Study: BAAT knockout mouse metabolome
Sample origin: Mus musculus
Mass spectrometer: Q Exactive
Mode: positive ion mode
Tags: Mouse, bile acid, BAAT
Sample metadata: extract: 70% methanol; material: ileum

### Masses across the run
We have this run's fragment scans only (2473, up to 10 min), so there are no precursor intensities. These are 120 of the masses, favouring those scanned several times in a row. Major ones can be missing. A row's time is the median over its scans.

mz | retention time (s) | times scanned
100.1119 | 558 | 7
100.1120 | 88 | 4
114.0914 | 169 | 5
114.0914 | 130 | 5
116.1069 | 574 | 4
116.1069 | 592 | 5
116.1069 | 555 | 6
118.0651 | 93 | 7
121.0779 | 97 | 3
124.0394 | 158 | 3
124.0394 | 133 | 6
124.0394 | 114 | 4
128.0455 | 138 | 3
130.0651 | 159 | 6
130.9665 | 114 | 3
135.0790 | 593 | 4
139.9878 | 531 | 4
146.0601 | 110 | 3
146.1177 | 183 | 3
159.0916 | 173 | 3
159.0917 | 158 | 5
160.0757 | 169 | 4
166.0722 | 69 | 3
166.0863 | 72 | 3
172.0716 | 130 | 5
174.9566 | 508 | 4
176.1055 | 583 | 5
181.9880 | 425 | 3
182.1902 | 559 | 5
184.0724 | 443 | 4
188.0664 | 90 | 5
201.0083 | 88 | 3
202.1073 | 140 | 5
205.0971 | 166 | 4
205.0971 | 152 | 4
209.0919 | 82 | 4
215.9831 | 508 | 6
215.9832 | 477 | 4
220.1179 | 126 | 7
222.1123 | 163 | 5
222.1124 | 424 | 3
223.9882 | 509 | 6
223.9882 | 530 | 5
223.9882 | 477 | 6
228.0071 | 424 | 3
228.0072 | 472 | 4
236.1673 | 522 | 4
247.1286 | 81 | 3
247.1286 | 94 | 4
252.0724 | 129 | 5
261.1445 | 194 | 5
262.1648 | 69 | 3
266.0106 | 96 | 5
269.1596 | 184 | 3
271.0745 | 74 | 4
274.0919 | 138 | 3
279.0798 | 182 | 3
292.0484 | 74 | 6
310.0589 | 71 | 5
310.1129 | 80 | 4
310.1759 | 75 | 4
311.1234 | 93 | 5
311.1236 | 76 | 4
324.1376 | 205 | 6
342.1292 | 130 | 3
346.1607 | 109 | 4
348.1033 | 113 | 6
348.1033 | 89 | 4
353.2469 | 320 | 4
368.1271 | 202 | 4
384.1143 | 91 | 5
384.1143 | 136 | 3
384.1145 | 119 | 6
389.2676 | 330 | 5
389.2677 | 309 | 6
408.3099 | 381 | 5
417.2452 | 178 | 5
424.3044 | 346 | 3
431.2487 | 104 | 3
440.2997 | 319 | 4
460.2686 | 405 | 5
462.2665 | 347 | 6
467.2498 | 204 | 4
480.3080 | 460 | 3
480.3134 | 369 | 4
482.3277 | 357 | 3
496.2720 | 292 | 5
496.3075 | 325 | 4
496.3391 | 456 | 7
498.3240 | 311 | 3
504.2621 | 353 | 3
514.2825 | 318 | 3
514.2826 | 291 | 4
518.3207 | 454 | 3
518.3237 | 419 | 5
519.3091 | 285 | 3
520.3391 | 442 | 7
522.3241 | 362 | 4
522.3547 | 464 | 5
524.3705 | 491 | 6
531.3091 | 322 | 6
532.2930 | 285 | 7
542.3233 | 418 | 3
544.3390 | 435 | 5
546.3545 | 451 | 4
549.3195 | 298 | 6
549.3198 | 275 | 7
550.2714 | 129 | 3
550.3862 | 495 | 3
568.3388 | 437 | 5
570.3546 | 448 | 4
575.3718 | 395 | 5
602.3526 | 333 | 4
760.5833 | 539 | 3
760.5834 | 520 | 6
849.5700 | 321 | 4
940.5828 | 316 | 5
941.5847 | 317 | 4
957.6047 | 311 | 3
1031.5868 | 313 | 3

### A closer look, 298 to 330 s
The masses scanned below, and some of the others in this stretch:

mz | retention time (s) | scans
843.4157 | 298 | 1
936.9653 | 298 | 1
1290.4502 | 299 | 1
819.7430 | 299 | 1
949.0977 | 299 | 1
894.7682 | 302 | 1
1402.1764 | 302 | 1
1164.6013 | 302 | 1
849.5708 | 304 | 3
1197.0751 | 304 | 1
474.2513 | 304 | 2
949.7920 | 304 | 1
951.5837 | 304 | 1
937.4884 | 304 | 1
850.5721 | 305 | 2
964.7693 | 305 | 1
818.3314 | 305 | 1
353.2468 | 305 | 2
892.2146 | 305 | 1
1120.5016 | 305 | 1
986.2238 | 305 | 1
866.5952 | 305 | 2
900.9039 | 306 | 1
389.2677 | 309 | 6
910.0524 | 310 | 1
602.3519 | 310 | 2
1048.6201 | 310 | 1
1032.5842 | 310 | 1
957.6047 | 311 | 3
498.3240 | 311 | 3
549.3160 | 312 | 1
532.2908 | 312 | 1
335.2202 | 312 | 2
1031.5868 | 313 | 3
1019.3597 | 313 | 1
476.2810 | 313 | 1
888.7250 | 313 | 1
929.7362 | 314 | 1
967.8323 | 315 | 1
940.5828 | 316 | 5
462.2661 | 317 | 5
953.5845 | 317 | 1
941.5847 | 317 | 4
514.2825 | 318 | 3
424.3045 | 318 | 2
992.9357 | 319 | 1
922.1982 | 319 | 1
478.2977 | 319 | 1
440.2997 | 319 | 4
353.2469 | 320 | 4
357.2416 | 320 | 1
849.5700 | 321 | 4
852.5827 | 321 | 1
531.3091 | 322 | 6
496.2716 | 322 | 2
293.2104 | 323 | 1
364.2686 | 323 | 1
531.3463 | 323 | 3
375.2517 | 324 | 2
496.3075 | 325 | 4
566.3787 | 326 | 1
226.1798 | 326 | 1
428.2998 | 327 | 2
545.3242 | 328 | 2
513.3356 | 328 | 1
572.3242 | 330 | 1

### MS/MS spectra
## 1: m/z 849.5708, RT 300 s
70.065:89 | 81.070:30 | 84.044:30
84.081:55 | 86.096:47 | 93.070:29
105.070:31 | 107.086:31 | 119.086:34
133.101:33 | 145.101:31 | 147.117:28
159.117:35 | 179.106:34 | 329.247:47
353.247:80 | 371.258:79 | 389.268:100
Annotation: By mass alone: 159.117 C12H15+, 147.117 C11H15+, 145.101 C11H13+, 133.101 C10H13+, 119.086 C9H11+, 107.086 C8H11+, 105.070 C8H9+, 93.070 C7H9+, 86.096 C5H12N+, 84.081 C5H10N+, 84.044 C4H6NO+, 81.070 C6H9+, 70.065 C4H8N+. Often a marker: 86.096 (leucine or isoleucine immonium), 84.081 (lysine or pipecolate immonium), 84.044 (glutamate or glutamine fragment); isomers are possible. No formula scored well. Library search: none.

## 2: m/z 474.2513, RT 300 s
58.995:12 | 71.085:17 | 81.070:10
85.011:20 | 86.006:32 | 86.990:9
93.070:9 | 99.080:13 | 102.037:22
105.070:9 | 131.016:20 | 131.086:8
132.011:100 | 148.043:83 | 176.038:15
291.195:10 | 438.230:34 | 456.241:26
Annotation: Likely formula C23H39NO7S ([M+H]+, ion C23H40NO7S+). (p = 0.86).
Peaks: 456.241 = C23H38NO6S+ (loss of H2O); 438.230 = C23H36NO5S+ (loss of 2 H2O); 291.195 = C18H27O3+; 176.038 = C6H10NO3S+; 148.043 = C5H10NO2S+; 132.011 = C4H6NO2S+; 131.086 = C10H11+; 131.016 = C5H7O2S+; 105.070 = C8H9+; 102.037 = C4H8NS+; 99.080 = C6H11O+; 93.070 = C7H9+; 86.990 = C3H3OS+; 86.006 = C3H4NS+; 85.011 = C4H5S+; 81.070 = C6H9+; 71.085 = C5H11+; 58.995 = C2H3S+

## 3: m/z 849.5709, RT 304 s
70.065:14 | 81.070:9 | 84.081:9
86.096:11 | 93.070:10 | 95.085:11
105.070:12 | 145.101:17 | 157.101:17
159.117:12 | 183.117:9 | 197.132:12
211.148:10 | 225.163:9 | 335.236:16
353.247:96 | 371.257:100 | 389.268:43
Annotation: By mass alone: 159.117 C12H15+, 157.101 C12H13+, 145.101 C11H13+, 105.070 C8H9+, 95.085 C7H11+, 93.070 C7H9+, 86.096 C5H12N+, 84.081 C5H10N+, 81.070 C6H9+, 70.065 C4H8N+. No formula scored well. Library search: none.

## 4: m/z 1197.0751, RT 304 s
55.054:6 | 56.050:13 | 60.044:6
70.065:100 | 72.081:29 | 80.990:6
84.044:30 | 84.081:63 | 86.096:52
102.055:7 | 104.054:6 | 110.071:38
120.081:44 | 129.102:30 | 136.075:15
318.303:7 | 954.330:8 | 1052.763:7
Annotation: By mass alone: 136.075 C8H10NO+, 129.102 C6H13N2O+, 120.081 C8H10N+, 110.071 C5H8N3+, 102.055 C4H8NO2+, 86.096 C5H12N+, 84.081 C5H10N+, 84.044 C4H6NO+, 72.081 C4H10N+, 70.065 C4H8N+, 60.044 C2H6NO+, 56.050 C3H6N+, 55.054 C4H7+. Often a marker: 120.081 (phenylalanine immonium), 110.071 (histidine immonium), 86.096 (leucine or isoleucine immonium); isomers are possible. No formula scored well. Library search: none.

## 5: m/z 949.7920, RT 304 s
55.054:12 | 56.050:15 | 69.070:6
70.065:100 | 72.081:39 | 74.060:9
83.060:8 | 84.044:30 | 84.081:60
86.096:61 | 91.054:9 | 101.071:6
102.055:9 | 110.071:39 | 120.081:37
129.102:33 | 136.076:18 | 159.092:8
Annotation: By mass alone: 159.092 C10H11N2+, 136.076 C8H10NO+, 129.102 C6H13N2O+, 120.081 C8H10N+, 110.071 C5H8N3+, 102.055 C4H8NO2+, 101.071 C4H9N2O+, 91.054 C7H7+, 86.096 C5H12N+, 84.081 C5H10N+, 84.044 C4H6NO+, 83.060 C4H7N2+, 74.060 C3H8NO+, 72.081 C4H10N+, 70.065 C4H8N+, 69.070 C5H9+, 56.050 C3H6N+, 55.054 C4H7+. Often a marker: 136.076 (tyrosine immonium), 120.081 (phenylalanine immonium), 110.071 (histidine immonium); isomers are possible. No formula scored well. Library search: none.

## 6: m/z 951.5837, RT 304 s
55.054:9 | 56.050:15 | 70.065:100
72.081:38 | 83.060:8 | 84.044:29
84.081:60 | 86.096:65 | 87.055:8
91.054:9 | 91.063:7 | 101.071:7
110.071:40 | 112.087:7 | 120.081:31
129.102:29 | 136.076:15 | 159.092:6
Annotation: By mass alone: 159.092 C10H11N2+, 136.076 C8H10NO+, 129.102 C6H13N2O+, 120.081 C8H10N+, 112.087 C5H10N3+, 110.071 C5H8N3+, 101.071 C4H9N2O+, 91.054 C7H7+, 87.055 C3H7N2O+, 86.096 C5H12N+, 84.081 C5H10N+, 84.044 C4H6NO+, 83.060 C4H7N2+, 72.081 C4H10N+, 70.065 C4H8N+, 56.050 C3H6N+, 55.054 C4H7+. Often a marker: 136.076 (tyrosine immonium), 120.081 (phenylalanine immonium), 110.071 (histidine immonium); isomers are possible. No formula scored well. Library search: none.

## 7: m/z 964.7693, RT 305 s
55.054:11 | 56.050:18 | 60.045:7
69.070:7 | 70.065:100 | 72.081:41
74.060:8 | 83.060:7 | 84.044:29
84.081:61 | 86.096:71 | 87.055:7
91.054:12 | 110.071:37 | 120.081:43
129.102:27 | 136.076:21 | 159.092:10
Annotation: By mass alone: 159.092 C10H11N2+, 136.076 C8H10NO+, 129.102 C6H13N2O+, 120.081 C8H10N+, 110.071 C5H8N3+, 91.054 C7H7+, 87.055 C3H7N2O+, 86.096 C5H12N+, 84.081 C5H10N+, 84.044 C4H6NO+, 83.060 C4H7N2+, 74.060 C3H8NO+, 72.081 C4H10N+, 70.065 C4H8N+, 69.070 C5H9+, 60.045 C2H6NO+, 56.050 C3H6N+, 55.054 C4H7+. Often a marker: 136.076 (tyrosine immonium), 120.081 (phenylalanine immonium), 110.071 (histidine immonium); isomers are possible. No formula scored well. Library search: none.

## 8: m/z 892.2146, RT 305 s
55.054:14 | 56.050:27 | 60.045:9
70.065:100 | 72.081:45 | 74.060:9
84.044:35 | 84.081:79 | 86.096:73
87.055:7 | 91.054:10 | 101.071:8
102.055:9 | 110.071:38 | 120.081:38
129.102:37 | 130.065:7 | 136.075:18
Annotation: By mass alone: 136.075 C8H10NO+, 130.065 C9H8N+, 129.102 C6H13N2O+, 120.081 C8H10N+, 110.071 C5H8N3+, 102.055 C4H8NO2+, 101.071 C4H9N2O+, 91.054 C7H7+, 87.055 C3H7N2O+, 86.096 C5H12N+, 84.081 C5H10N+, 84.044 C4H6NO+, 74.060 C3H8NO+, 72.081 C4H10N+, 70.065 C4H8N+, 60.045 C2H6NO+, 56.050 C3H6N+, 55.054 C4H7+. Often a marker: 136.075 (tyrosine immonium), 120.081 (phenylalanine immonium), 110.071 (histidine immonium); isomers are possible. No formula scored well. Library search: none.

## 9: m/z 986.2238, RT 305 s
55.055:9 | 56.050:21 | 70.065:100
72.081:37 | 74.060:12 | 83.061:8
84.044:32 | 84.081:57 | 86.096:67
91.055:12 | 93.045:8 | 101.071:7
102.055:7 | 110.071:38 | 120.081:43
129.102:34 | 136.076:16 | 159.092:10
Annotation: By mass alone: 159.092 C10H11N2+, 136.076 C8H10NO+, 129.102 C6H13N2O+, 120.081 C8H10N+, 110.071 C5H8N3+, 102.055 C4H8NO2+, 101.071 C4H9N2O+, 93.045 C5H5N2+, 91.055 C7H7+, 86.096 C5H12N+, 84.081 C5H10N+, 84.044 C4H6NO+, 83.061 C4H7N2+, 74.060 C3H8NO+, 72.081 C4H10N+, 70.065 C4H8N+, 56.050 C3H6N+, 55.055 C4H7+. Often a marker: 136.076 (tyrosine immonium), 120.081 (phenylalanine immonium), 110.071 (histidine immonium); isomers are possible. No formula scored well. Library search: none.

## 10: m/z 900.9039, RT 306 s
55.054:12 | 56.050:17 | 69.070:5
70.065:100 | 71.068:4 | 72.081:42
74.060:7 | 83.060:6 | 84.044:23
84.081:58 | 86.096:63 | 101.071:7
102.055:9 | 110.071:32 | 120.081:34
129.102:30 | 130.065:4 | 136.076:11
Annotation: By mass alone: 136.076 C8H10NO+, 129.102 C6H13N2O+, 120.081 C8H10N+, 110.071 C5H8N3+, 102.055 C4H8NO2+, 101.071 C4H9N2O+, 86.096 C5H12N+, 84.081 C5H10N+, 84.044 C4H6NO+, 83.060 C4H7N2+, 74.060 C3H8NO+, 72.081 C4H10N+, 70.065 C4H8N+, 69.070 C5H9+, 56.050 C3H6N+, 55.054 C4H7+. Often a marker: 120.081 (phenylalanine immonium), 110.071 (histidine immonium), 86.096 (leucine or isoleucine immonium); isomers are possible. No formula scored well. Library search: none.

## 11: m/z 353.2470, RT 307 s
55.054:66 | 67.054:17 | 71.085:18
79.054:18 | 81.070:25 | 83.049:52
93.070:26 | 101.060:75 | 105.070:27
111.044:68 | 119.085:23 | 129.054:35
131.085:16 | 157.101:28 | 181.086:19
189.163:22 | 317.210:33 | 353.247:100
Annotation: Best ion formula, uncertain: C24H33O2+. Possibly formed in the source. (p = 0.66).
Peaks: 353.247 = precursor; 189.163 = C14H21+; 157.101 = C12H13+; 131.085 = C10H11+; 119.085 = C9H11+; 111.044 = C6H7O2+; 105.070 = C8H9+; 101.060 = C5H9O2+; 93.070 = C7H9+; 83.049 = C5H7O+; 81.070 = C6H9+; 79.054 = C6H7+; 71.085 = C5H11+; 67.054 = C5H7+; 55.054 = C4H7+

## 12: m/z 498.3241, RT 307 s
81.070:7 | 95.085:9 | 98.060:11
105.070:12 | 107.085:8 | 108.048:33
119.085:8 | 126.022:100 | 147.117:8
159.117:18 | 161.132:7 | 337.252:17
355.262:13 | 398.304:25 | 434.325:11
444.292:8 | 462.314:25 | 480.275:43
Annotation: Likely formula C27H47NO5S ([M+H]+, ion C27H48NO5S+). (p = 0.87). Class: Steroids and steroid derivatives.
Chance of each structure for C27H47NO5S [M+H]+: CC(CCC(=O)NCCS(C)=O)C1CCC2C3C(O)C(O)C4CC(O)CCC4(C)C3CCC12C (in silico), p=0.17; CC(CCC(=O)NCCS(C)=O)C1CCC2C3C(O)CC4CC(O)CCC4(C)C3CC(O)C12C, p=0.05; something else, p=0.78
Peaks: 444.292 = C27H42NO2S+ (loss of 3 H2O); 434.325 = C26H44NO4+ (loss of CH4OS); 398.304 = C26H40NO2+; 355.262 = C24H35O2+; 337.252 = C24H33O+; 161.132 = C12H17+; 159.117 = C12H15+; 147.117 = C11H15+; 126.022 = C2H8NO3S+; 119.085 = C9H11+; 108.048 = C3H10NOS+; 107.085 = C8H11+; 105.070 = C8H9+; 98.060 = C5H8NO+; 95.085 = C7H11+; 81.070 = C6H9+

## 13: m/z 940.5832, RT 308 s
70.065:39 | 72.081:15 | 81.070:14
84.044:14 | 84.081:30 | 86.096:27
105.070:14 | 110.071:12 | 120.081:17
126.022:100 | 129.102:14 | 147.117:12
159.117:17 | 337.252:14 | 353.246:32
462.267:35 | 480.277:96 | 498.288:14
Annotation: By mass alone: 159.117 C12H15+, 147.117 C11H15+, 129.102 C6H13N2O+, 120.081 C8H10N+, 110.071 C5H8N3+, 105.070 C8H9+, 86.096 C5H12N+, 84.081 C5H10N+, 84.044 C4H6NO+, 81.070 C6H9+, 72.081 C4H10N+, 70.065 C4H8N+. Often a marker: 120.081 (phenylalanine immonium), 86.096 (leucine or isoleucine immonium), 84.081 (lysine or pipecolate immonium); isomers are possible. No formula scored well. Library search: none.

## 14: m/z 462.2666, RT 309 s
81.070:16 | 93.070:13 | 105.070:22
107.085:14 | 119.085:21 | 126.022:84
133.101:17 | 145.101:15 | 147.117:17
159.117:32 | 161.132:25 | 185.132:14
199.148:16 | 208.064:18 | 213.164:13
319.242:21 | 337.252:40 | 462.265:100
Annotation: Best ion formula, uncertain: C26H40NO4S+. Possibly formed in the source. (p = 0.64).
Peaks: 462.265 = precursor; 337.252 = C24H33O+; 319.242 = C24H31+; 213.164 = C16H21+; 208.064 = C7H14NO4S+; 199.148 = C15H19+; 185.132 = C14H17+; 161.132 = C12H17+; 159.117 = C12H15+; 147.117 = C11H15+; 145.101 = C11H13+; 133.101 = C10H13+; 126.022 = C2H8NO3S+; 119.085 = C9H11+; 107.085 = C8H11+; 105.070 = C8H9+; 93.070 = C7H9+; 81.070 = C6H9+

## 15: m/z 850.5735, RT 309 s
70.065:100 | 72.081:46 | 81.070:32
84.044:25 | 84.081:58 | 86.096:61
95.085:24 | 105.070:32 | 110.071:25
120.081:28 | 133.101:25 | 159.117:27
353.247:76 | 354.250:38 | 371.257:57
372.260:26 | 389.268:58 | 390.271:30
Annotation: By mass alone: 159.117 C12H15+, 133.101 C10H13+, 120.081 C8H10N+, 110.071 C5H8N3+, 105.070 C8H9+, 95.085 C7H11+, 86.096 C5H12N+, 84.081 C5H10N+, 84.044 C4H6NO+, 81.070 C6H9+, 72.081 C4H10N+, 70.065 C4H8N+. Often a marker: 120.081 (phenylalanine immonium), 110.071 (histidine immonium), 86.096 (leucine or isoleucine immonium); isomers are possible. No formula scored well. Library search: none.

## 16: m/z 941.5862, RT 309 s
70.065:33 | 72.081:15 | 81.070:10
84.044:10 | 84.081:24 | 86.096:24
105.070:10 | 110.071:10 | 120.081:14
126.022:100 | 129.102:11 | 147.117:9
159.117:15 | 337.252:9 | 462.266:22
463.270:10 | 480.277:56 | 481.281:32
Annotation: By mass alone: 159.117 C12H15+, 147.117 C11H15+, 129.102 C6H13N2O+, 120.081 C8H10N+, 110.071 C5H8N3+, 105.070 C8H9+, 86.096 C5H12N+, 84.081 C5H10N+, 84.044 C4H6NO+, 81.070 C6H9+, 72.081 C4H10N+, 70.065 C4H8N+. Often a marker: 86.096 (leucine or isoleucine immonium), 84.081 (lysine or pipecolate immonium), 70.065 (proline immonium); isomers are possible. No formula scored well. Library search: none.

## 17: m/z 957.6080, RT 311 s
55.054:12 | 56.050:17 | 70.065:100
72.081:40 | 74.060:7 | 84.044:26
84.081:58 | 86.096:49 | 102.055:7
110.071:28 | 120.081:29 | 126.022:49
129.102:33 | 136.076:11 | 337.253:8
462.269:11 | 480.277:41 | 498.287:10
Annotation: By mass alone: 136.076 C8H10NO+, 129.102 C6H13N2O+, 120.081 C8H10N+, 110.071 C5H8N3+, 102.055 C4H8NO2+, 86.096 C5H12N+, 84.081 C5H10N+, 84.044 C4H6NO+, 74.060 C3H8NO+, 72.081 C4H10N+, 70.065 C4H8N+, 56.050 C3H6N+, 55.054 C4H7+. Often a marker: 120.081 (phenylalanine immonium), 110.071 (histidine immonium), 86.096 (leucine or isoleucine immonium); isomers are possible. No formula scored well. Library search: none.

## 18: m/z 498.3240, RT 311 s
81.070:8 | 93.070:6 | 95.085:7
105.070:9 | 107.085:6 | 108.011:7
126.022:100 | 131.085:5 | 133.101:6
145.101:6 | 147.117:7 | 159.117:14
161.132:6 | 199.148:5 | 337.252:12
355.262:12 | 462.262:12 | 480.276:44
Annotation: Best ion formula, uncertain: C27H48NO5S+. (p = 0.55).
Chance of each structure for C27H47NO5S [M+H]+: CC(CCC(=O)NCCS(=O)(=O)O)C1CCC2C3CC(C)C4CC(O)CCC4(C)C3CCC12C, p=0.05; CC1CCC2(C)C(C1)CC(O)C1C2CCC2(C)C(C(C)CCC(=O)NCCS(=O)(=O)O)CCC12, p=0.04; COC1CCC2(C)C(CCC3C2CCC2(C)C(C(C)CCC(=O)NCCS(=O)(=O)O)CCC32)C1 (in silico), p=0.04; CC1CC2CC(O)CCC2(C)C2CCC3(C)C(C(C)CCC(=O)NCCS(=O)(=O)O)CCC3C12 (in silico), p=0.04; CC(CCC(=O)NCCS(=O)(=O)O)C1CCC2C1(C)CCC1C3(C)CCCCC3CC(O)C12C, p=0.04; something else, p=0.79
Peaks: 355.262 = C24H35O2+; 337.252 = C24H33O+; 199.148 = C15H19+; 161.132 = C12H17+; 159.117 = C12H15+; 147.117 = C11H15+; 145.101 = C11H13+; 133.101 = C10H13+; 131.085 = C10H11+; 126.022 = C2H8NO3S+; 108.011 = C2H6NO2S+; 107.085 = C8H11+; 105.070 = C8H9+; 95.085 = C7H11+; 93.070 = C7H9+; 81.070 = C6H9+

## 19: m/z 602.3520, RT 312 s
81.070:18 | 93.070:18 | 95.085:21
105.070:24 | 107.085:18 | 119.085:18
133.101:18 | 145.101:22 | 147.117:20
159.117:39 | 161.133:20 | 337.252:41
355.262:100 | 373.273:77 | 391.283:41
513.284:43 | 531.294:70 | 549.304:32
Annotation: Composition C30H52NO11+; not identified further. (p = 0.99).
Peaks: 549.304 = C30H45O9+ (loss of 2 H2O + NH3); 531.294 = C30H43O8+; 513.284 = C30H41O7+; 391.283 = C24H39O4+; 373.273 = C24H37O3+; 161.133 = C12H17+; 159.117 = C12H15+; 147.117 = C11H15+; 145.101 = C11H13+; 133.101 = C10H13+; 119.085 = C9H11+; 107.085 = C8H11+; 105.070 = C8H9+; 95.085 = C7H11+; 93.070 = C7H9+; 81.070 = C6H9+

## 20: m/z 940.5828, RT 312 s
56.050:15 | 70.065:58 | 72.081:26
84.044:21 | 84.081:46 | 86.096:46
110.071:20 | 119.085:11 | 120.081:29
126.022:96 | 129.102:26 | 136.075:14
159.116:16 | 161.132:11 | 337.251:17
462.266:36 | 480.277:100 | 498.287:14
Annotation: By mass alone: 161.132 C12H17+, 159.116 C12H15+, 136.075 C8H10NO+, 129.102 C6H13N2O+, 120.081 C8H10N+, 119.085 C9H11+, 110.071 C5H8N3+, 86.096 C5H12N+, 84.081 C5H10N+, 84.044 C4H6NO+, 72.081 C4H10N+, 70.065 C4H8N+, 56.050 C3H6N+. Often a marker: 120.081 (phenylalanine immonium), 110.071 (histidine immonium), 86.096 (leucine or isoleucine immonium); isomers are possible. No formula scored well. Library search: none.

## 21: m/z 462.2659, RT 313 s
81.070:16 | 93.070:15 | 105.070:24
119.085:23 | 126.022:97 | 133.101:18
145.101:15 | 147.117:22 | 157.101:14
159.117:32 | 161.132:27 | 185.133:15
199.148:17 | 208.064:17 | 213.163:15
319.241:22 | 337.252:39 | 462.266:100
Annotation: Best ion formula, uncertain: C26H40NO4S+. Possibly formed in the source. (p = 0.64).
Peaks: 462.266 = precursor; 337.252 = C24H33O+; 319.241 = C24H31+; 213.163 = C16H21+; 208.064 = C7H14NO4S+; 199.148 = C15H19+; 185.133 = C14H17+; 161.132 = C12H17+; 159.117 = C12H15+; 157.101 = C12H13+; 147.117 = C11H15+; 145.101 = C11H13+; 133.101 = C10H13+; 126.022 = C2H8NO3S+; 119.085 = C9H11+; 105.070 = C8H9+; 93.070 = C7H9+; 81.070 = C6H9+

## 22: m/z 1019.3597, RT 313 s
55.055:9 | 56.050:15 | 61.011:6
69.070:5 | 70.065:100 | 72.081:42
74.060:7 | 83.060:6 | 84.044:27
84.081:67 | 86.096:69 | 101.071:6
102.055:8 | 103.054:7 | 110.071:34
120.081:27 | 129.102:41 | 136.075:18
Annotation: By mass alone: 136.075 C8H10NO+, 129.102 C6H13N2O+, 120.081 C8H10N+, 110.071 C5H8N3+, 103.054 C8H7+, 102.055 C4H8NO2+, 101.071 C4H9N2O+, 86.096 C5H12N+, 84.081 C5H10N+, 84.044 C4H6NO+, 83.060 C4H7N2+, 74.060 C3H8NO+, 72.081 C4H10N+, 70.065 C4H8N+, 69.070 C5H9+, 56.050 C3H6N+, 55.055 C4H7+. Often a marker: 136.075 (tyrosine immonium), 120.081 (phenylalanine immonium), 110.071 (histidine immonium); isomers are possible. No formula scored well. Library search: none.

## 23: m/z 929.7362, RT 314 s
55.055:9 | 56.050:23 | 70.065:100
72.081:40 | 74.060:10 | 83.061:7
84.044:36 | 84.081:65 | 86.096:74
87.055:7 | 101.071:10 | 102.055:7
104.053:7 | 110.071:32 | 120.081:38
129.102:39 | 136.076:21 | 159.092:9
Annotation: By mass alone: 159.092 C10H11N2+, 136.076 C8H10NO+, 129.102 C6H13N2O+, 120.081 C8H10N+, 110.071 C5H8N3+, 102.055 C4H8NO2+, 101.071 C4H9N2O+, 87.055 C3H7N2O+, 86.096 C5H12N+, 84.081 C5H10N+, 84.044 C4H6NO+, 83.061 C4H7N2+, 74.060 C3H8NO+, 72.081 C4H10N+, 70.065 C4H8N+, 56.050 C3H6N+, 55.055 C4H7+. Often a marker: 136.076 (tyrosine immonium), 120.081 (phenylalanine immonium), 110.071 (histidine immonium); isomers are possible. No formula scored well. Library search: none.

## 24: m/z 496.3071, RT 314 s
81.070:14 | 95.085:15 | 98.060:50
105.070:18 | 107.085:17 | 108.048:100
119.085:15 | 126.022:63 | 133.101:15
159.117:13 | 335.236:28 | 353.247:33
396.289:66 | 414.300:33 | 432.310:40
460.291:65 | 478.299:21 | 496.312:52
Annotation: By mass alone: 159.117 C12H15+, 133.101 C10H13+, 119.085 C9H11+, 107.085 C8H11+, 105.070 C8H9+, 98.060 C5H8NO+, 95.085 C7H11+, 81.070 C6H9+. No formula scored well. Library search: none.

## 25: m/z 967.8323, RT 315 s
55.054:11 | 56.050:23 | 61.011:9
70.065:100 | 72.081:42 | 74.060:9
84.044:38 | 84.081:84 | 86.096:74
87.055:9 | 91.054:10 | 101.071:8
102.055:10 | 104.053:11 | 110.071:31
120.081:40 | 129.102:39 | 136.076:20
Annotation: By mass alone: 136.076 C8H10NO+, 129.102 C6H13N2O+, 120.081 C8H10N+, 110.071 C5H8N3+, 102.055 C4H8NO2+, 101.071 C4H9N2O+, 91.054 C7H7+, 87.055 C3H7N2O+, 86.096 C5H12N+, 84.081 C5H10N+, 84.044 C4H6NO+, 74.060 C3H8NO+, 72.081 C4H10N+, 70.065 C4H8N+, 56.050 C3H6N+, 55.054 C4H7+. Often a marker: 136.076 (tyrosine immonium), 120.081 (phenylalanine immonium), 110.071 (histidine immonium); isomers are possible. No formula scored well. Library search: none.

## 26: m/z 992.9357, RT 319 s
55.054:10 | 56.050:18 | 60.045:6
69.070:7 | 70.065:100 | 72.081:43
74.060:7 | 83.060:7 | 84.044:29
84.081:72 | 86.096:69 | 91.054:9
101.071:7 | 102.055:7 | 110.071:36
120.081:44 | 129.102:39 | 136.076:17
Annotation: By mass alone: 136.076 C8H10NO+, 129.102 C6H13N2O+, 120.081 C8H10N+, 110.071 C5H8N3+, 102.055 C4H8NO2+, 101.071 C4H9N2O+, 91.054 C7H7+, 86.096 C5H12N+, 84.081 C5H10N+, 84.044 C4H6NO+, 83.060 C4H7N2+, 74.060 C3H8NO+, 72.081 C4H10N+, 70.065 C4H8N+, 69.070 C5H9+, 60.045 C2H6NO+, 56.050 C3H6N+, 55.054 C4H7+. Often a marker: 136.076 (tyrosine immonium), 120.081 (phenylalanine immonium), 110.071 (histidine immonium); isomers are possible. No formula scored well. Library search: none.

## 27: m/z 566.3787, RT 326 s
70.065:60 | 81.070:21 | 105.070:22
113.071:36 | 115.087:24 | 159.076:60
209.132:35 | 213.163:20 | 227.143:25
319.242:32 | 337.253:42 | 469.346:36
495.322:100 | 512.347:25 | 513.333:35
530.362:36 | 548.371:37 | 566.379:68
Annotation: [M+H]+ of C30H51N3O7. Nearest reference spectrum Citrulline-CA, CC(CCC(=O)NC(CCCNC(N)=O)C(=O)O)C1CCC2C3C(O)CC4CC(O)CCC4(C)C3CC(O)C12C; the fit is partial, so an isomer is as likely.
Peaks: 566.379 = precursor; 548.371 = C30H50N3O6+ (loss of H2O); 513.333 = C30H45N2O5+ (loss of 2 H2O + NH3); 512.347 = C30H46N3O4+ (loss of 3 H2O); 495.322 = C30H43N2O4+; 227.143 = C16H19O+; 213.163 = C16H21+; 209.132 = C16H17+; 159.076 = C6H11N2O3+; 115.087 = C5H11N2O+; 113.071 = C5H9N2O+; 81.070 = C6H9+

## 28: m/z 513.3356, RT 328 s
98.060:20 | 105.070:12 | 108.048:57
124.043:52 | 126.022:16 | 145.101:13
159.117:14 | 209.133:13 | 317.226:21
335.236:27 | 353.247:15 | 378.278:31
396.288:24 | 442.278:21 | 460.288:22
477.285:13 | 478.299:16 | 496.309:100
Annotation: Likely CC(CCC(=O)NCCS(C)=O)C1CCC2C3C(=O)CC4CC(O)CCC4(C)C3CC(O)C12C (C27H45NO5S, [M+NH4]+). (p = 0.70).
Chance of each structure for C27H45NO5S [M+NH4]+: CC(CCC(=O)NCCS(C)=O)C1CCC2C3C(=O)CC4CC(O)CCC4(C)C3CC(O)C12C, p=0.70; something else, p=0.30
Peaks: 496.309 = C27H46NO5S+ (loss of NH3); 478.299 = C27H44NO4S+ (loss of H2O + NH3); 460.288 = C27H42NO3S+ (loss of 2 H2O + NH3); 442.278 = C27H40NO2S+; 396.288 = C26H38NO2+; 378.278 = C26H36NO+; 209.133 = C16H17+; 159.117 = C12H15+; 145.101 = C11H13+; 126.022 = C2H8NO3S+; 124.043 = C3H10NO2S+; 108.048 = C3H10NOS+; 105.070 = C8H9+; 98.060 = C5H8NO+

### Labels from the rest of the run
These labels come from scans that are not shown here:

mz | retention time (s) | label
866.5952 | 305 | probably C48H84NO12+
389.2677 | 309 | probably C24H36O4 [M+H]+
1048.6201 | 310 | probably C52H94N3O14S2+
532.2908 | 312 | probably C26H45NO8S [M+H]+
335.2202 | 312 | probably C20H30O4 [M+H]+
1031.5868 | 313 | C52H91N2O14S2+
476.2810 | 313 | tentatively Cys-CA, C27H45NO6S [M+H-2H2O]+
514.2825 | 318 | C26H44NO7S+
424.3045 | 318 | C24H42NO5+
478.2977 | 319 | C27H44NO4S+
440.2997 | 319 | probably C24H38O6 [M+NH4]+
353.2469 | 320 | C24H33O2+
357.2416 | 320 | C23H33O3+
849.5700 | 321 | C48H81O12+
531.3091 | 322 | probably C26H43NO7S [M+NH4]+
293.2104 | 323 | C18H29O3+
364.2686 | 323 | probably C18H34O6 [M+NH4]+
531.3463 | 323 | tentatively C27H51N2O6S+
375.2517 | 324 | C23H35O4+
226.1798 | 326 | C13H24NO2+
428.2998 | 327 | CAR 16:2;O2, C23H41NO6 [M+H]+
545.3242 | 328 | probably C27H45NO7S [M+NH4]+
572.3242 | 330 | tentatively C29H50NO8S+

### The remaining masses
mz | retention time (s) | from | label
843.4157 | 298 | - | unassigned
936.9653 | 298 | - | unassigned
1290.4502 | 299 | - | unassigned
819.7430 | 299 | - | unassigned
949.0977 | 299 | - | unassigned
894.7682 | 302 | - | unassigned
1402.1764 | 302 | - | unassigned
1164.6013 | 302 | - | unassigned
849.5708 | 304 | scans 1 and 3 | unassigned
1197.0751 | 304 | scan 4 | unassigned
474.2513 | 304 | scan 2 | probably C23H39NO7S [M+H]+
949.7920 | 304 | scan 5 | unassigned
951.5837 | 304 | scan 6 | unassigned
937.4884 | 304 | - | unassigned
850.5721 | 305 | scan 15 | unassigned
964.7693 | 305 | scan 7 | unassigned
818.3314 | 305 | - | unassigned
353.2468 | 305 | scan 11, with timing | probably [M+H-2H2O]+ of the molecule that gives 389.2677 (C24H36O4)
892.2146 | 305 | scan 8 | unassigned
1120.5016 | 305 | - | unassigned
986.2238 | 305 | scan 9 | unassigned
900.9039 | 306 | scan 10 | unassigned
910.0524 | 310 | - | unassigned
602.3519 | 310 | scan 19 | C30H52NO11+
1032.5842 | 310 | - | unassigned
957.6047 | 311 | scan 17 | unassigned
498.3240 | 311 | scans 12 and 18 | probably C27H47NO5S [M+H]+
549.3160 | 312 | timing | probably [M+NH4]+ of the molecule that gives 532.2908 (C26H45NO8S)
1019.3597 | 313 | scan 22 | unassigned
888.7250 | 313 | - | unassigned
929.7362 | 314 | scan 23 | unassigned
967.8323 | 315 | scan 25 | unassigned
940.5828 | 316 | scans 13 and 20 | unassigned
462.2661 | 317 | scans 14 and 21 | tentatively C26H40NO4S+
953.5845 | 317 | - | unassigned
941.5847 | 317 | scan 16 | unassigned
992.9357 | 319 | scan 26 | unassigned
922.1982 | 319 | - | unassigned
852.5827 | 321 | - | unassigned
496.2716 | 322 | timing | probably [M+H-H2O]+ of the molecule that gives 531.3091 (C26H43NO7S)
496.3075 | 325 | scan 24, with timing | probably [M+H]+ of the molecule that gives 513.3356 (C27H45NO5S)
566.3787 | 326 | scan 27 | tentatively Citrulline-CA or an isomer, C30H51N3O7 [M+H]+
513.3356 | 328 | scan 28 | likely CC(CCC(=O)NCCS(C)=O)C1CCC2C3C(=O)CC4CC(O)CCC4(C)C3CC(O)C12C, C27H45NO5S [M+NH4]+

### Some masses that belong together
- At 309 s, 2 masses probably come from one molecule, C24H36O4: 389.2677 [M+H]+ and 353.2468 [M+H-2H2O]+.
- At 312 s, 2 masses probably come from one molecule, C26H45NO8S: 532.2908 [M+H]+ and 549.3160 [M+NH4]+.
- At 322 s, 2 masses probably come from one molecule, C26H43NO7S: 531.3091 [M+NH4]+ and 496.2716 [M+H-H2O]+.
- At 328 s, 2 masses probably come from one molecule, likely CC(CCC(=O)NCCS(C)=O)C1CCC2C3C(=O)CC4CC(O)CCC4(C)C3CC(O)C12C (C27H45NO5S): 513.3356 [M+NH4]+ and 496.3075 [M+H]+.